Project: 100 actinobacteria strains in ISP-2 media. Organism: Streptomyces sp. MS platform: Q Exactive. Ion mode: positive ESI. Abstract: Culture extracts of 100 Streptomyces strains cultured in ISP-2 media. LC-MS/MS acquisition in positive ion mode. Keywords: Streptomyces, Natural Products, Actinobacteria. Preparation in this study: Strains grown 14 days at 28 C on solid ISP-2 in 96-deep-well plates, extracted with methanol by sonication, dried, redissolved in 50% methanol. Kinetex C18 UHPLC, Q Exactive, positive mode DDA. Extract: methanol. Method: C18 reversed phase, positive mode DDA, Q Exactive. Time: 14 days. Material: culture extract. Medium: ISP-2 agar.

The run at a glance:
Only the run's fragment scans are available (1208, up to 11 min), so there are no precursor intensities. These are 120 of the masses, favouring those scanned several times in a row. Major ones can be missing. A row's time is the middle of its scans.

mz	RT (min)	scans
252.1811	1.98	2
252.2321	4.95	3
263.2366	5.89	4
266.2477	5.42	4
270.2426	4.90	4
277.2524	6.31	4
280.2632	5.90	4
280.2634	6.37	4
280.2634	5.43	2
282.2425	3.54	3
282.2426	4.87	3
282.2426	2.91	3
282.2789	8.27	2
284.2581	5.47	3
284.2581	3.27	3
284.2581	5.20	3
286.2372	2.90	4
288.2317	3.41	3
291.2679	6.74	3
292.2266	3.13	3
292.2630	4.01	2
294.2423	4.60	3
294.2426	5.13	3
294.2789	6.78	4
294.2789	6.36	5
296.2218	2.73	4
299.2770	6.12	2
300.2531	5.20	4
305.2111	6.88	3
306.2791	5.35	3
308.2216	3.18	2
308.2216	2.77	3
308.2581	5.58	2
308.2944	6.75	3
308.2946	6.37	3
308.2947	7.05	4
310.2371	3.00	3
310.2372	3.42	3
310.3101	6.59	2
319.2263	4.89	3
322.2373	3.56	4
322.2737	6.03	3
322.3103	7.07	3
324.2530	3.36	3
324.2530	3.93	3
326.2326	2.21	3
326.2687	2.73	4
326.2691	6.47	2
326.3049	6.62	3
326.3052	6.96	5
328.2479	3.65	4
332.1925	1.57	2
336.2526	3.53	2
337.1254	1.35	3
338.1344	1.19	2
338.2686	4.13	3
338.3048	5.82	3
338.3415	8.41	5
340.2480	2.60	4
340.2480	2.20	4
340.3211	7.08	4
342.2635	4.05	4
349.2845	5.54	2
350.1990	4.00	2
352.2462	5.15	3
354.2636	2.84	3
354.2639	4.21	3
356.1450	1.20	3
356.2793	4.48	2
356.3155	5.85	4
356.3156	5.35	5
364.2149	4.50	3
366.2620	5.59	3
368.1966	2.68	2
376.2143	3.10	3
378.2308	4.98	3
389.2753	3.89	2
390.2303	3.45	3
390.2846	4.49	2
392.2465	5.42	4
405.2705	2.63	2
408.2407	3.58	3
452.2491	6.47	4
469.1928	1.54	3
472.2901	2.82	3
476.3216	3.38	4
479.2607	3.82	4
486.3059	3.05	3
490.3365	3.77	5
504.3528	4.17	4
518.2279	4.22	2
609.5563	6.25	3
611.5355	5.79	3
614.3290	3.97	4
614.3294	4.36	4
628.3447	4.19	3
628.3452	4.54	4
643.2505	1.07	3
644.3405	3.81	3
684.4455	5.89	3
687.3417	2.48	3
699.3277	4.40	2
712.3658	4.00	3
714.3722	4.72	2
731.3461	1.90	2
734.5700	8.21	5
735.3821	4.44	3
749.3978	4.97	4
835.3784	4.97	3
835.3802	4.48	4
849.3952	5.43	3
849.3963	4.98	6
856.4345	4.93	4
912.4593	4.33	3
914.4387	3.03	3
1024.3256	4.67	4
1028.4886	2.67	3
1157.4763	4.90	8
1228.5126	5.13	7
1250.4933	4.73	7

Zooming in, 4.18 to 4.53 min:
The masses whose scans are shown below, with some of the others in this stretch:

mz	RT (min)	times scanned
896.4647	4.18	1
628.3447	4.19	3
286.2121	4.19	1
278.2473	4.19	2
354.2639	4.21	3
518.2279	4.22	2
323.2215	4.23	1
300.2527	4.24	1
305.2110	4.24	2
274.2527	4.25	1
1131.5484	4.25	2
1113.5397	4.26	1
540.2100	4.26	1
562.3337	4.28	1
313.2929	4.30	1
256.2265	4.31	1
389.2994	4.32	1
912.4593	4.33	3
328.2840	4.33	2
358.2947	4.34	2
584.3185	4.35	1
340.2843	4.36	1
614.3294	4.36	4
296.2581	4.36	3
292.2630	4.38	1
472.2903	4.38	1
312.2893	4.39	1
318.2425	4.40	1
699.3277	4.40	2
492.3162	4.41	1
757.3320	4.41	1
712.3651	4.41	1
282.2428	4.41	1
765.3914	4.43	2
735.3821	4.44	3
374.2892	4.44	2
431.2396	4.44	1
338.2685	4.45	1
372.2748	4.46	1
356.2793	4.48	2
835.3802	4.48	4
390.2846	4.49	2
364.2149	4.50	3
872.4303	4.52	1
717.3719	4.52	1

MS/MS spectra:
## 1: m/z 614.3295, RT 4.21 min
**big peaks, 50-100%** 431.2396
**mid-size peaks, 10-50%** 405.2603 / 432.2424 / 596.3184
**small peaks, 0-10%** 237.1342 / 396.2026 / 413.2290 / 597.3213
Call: Tentative composition C30H44N7O7+.

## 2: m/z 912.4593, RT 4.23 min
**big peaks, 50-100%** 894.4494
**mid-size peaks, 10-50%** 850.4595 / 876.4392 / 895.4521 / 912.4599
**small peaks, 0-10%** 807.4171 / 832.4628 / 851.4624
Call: Neutral losses: H2O to 894.4494, 2 H2O to 876.4392.

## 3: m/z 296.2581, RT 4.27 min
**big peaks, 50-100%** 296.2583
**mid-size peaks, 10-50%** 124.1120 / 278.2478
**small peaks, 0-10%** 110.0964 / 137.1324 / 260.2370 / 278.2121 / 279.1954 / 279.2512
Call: Ion formula C18H34NO2+; adduct and structure open.

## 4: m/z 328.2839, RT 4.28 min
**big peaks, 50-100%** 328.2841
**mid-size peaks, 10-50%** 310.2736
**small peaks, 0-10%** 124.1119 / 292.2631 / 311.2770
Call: Ion C19H38NO3+, likely [M+H]+ of C19H37NO3; structure open.

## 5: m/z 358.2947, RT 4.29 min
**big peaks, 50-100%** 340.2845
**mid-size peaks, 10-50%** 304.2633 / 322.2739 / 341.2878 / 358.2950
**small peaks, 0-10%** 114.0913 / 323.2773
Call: Ion formula C20H40NO4+; adduct and structure open.

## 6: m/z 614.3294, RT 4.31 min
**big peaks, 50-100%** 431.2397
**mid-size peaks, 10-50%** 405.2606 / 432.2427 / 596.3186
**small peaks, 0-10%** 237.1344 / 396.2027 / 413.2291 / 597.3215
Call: Tentative composition C30H44N7O7+.

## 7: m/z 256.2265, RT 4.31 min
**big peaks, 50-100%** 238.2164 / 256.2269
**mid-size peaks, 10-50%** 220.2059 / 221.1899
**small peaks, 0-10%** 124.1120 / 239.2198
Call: Ion formula C15H30NO2+; adduct and structure open.

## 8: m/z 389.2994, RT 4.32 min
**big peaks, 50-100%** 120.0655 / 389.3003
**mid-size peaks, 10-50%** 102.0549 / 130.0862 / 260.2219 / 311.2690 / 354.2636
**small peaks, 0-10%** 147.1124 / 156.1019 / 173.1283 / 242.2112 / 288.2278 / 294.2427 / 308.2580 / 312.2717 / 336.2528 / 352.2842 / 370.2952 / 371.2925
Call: Tentative composition C20H41N2O5+. Class: Carboxylic acids and derivatives.
Candidates for C20H37NO5 [M+NH4]+, with the chance of each:
  CCCCCCCCC(=O)CCCCCCC(=O)NC(C(=O)O)C(C)O (in silico), p=0.11
  something else, p=0.89

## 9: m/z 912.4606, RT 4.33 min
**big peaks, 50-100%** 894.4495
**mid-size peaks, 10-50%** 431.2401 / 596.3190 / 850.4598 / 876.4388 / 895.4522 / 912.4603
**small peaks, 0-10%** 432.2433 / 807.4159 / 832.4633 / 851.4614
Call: Neutral losses: H2O to 894.4495, 2 H2O to 876.4388.

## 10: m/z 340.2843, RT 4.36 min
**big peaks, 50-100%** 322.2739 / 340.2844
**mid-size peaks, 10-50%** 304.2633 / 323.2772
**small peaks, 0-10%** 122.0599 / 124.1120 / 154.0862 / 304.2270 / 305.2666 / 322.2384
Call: Fragments: 322.2739 C20H36NO2+, 304.2633 C20H34NO+. Ion formula C20H38NO3+; adduct and structure open.

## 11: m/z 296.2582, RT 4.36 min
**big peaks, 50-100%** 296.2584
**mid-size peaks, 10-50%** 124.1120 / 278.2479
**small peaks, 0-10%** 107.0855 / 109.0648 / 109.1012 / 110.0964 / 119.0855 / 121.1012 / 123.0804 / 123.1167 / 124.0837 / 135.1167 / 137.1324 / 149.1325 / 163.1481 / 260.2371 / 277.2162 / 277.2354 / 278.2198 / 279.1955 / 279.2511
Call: Ion formula C18H34NO2+; adduct and structure open.

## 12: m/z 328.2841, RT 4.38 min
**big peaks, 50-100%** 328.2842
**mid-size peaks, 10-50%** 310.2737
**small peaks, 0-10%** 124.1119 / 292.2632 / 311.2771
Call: Fragments: 310.2737 C19H36NO2+, 292.2632 C19H34NO+, 124.1119 C8H14N+. Ion C19H38NO3+, likely [M+H]+ of C19H37NO3; structure open.

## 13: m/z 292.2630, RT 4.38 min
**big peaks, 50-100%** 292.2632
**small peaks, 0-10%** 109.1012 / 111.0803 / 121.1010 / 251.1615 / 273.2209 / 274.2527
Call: Tentative composition C19H34NO+.
Candidates for C19H33NO [M+H]+, with the chance of each:
  CC12CCC3C(CCC4CC(O)CCC43C)C1CCNC2, p=0.10
  something else, p=0.90

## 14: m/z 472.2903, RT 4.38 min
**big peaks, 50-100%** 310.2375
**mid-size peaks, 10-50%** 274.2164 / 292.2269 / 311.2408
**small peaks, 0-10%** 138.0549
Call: Ion C24H42NO8+, likely [M+H]+ of C24H41NO8; structure open.

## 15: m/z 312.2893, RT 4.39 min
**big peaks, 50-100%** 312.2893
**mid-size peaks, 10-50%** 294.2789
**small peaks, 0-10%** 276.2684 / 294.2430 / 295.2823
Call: Ion C19H38NO2+, likely [M+H]+ of C19H37NO2; structure open.

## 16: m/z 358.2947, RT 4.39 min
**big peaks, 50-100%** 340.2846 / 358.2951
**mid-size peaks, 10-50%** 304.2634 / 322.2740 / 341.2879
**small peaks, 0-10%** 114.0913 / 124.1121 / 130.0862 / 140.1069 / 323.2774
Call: Peaks explained: 340.2846 C20H38NO3+, 322.2740 C20H36NO2+, 304.2634 C20H34NO+. Ion formula C20H40NO4+; adduct and structure open.

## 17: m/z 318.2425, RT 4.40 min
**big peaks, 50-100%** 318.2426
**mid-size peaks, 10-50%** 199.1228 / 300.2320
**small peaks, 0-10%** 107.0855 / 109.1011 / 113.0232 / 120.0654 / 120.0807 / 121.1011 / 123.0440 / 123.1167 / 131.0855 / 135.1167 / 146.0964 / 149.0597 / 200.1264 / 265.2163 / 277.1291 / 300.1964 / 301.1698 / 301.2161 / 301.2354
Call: Ion C20H32NO2+, likely [M+H]+ of C20H31NO2; structure open.
Candidates for C20H31NO2 [M+H]+, with the chance of each:
  17beta-Hydroxy-4,17-dimethyl-4-azaandrost-5-en-3-one, CN1C(=O)CCC2(C)C1=CCC1C2CCC2(C)C1CCC2(C)O, p=0.20
  CC1C=C2N(C)C(=O)CCC2(C)C2CCC3(C)C(O)CCC3C12, p=0.08
  CC1CC2C3CCC4N(C)C(=O)C=CC4(C)C3CCC2(C)C1O, p=0.06
  something else, p=0.66

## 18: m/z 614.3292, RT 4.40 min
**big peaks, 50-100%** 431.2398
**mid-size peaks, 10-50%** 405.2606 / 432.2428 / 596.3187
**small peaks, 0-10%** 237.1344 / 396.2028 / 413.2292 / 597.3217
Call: Tentative composition C30H44N7O7+.

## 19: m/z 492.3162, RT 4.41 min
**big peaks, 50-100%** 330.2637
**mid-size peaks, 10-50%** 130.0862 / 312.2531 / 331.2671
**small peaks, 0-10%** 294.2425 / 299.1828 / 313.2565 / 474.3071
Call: Tentative composition C24H46NO9+.

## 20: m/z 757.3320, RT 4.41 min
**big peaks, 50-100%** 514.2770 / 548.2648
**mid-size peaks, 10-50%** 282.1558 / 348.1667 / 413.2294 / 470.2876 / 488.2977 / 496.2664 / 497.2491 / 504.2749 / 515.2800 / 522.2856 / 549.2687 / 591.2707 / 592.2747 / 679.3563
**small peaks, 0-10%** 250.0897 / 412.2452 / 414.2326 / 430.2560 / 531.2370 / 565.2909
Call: Assigned ions: 679.3563 C33H51N4O11+, 348.1667 C15H26NO8+, 282.1558 C11H24NO7+, 250.0897 C13H16NO2S+. Precursor ion composition C34H53N4O13S+; no structure assigned.

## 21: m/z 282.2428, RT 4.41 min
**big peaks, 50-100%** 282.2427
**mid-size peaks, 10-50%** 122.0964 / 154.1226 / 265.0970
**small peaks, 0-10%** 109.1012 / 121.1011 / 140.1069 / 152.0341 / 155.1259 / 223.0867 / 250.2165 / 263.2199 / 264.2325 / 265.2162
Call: Tentative composition C17H32NO2+.

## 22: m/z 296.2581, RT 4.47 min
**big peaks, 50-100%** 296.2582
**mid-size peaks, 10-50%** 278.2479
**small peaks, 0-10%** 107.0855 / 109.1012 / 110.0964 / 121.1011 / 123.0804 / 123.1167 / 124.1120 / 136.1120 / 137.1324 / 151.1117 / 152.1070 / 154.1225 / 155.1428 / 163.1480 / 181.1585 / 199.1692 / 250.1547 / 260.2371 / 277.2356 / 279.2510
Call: Fragment formulas: 278.2479 C18H32NO+, 124.1120 C8H14N+. Ion formula C18H34NO2+; adduct and structure open.

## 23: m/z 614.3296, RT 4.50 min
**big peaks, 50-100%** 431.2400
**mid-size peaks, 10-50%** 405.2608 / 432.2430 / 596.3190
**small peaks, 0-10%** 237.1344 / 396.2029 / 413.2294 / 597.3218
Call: Tentative composition C30H44N7O7+.

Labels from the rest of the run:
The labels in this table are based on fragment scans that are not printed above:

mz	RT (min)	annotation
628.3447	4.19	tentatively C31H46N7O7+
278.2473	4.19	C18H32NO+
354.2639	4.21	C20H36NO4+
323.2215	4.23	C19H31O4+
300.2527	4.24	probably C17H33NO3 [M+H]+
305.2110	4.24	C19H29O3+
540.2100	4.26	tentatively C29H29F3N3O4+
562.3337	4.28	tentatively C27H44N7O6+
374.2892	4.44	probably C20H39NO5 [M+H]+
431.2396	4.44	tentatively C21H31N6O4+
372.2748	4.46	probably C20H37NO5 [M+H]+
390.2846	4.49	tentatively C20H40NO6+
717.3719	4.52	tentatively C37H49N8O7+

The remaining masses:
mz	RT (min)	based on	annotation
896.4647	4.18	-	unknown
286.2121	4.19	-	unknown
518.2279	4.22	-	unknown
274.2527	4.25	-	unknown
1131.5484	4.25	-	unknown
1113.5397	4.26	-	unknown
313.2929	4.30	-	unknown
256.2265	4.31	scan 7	C15H30NO2+
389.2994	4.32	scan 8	tentatively C20H41N2O5+
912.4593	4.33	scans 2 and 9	unknown
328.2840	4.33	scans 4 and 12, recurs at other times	probably C19H37NO3 [M+H]+ (perhaps background, or a peak's tail)
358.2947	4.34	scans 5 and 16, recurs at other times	C20H40NO4+ (perhaps background, or a peak's tail)
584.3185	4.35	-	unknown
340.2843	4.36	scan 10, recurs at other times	C20H38NO3+ (perhaps background, or a peak's tail)
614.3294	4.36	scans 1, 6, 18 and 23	tentatively C30H44N7O7+
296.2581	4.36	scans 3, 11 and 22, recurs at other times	C18H34NO2+ (perhaps background, or a peak's tail)
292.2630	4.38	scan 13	tentatively C19H34NO+
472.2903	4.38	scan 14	probably C24H41NO8 [M+H]+
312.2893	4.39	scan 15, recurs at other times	probably C19H37NO2 [M+H]+ (perhaps background, or a peak's tail)
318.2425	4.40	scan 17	probably C20H31NO2 [M+H]+
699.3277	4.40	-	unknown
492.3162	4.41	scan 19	tentatively C24H46NO9+
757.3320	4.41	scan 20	C34H53N4O13S+
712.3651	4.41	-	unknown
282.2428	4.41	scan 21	tentatively C17H32NO2+
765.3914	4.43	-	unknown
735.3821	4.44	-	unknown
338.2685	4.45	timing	probably [M+H-2H2O]+ of the molecule that gives 374.2892 (C20H39NO5)
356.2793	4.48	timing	probably [M+H-H2O]+ of the molecule that gives 374.2892 (C20H39NO5)
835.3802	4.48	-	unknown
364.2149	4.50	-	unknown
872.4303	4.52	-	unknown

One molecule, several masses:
- At 4.44 min, 3 masses probably come from one molecule, C20H39NO5: 374.2892 [M+H]+, 356.2793 [M+H-H2O]+ and 338.2685 [M+H-2H2O]+.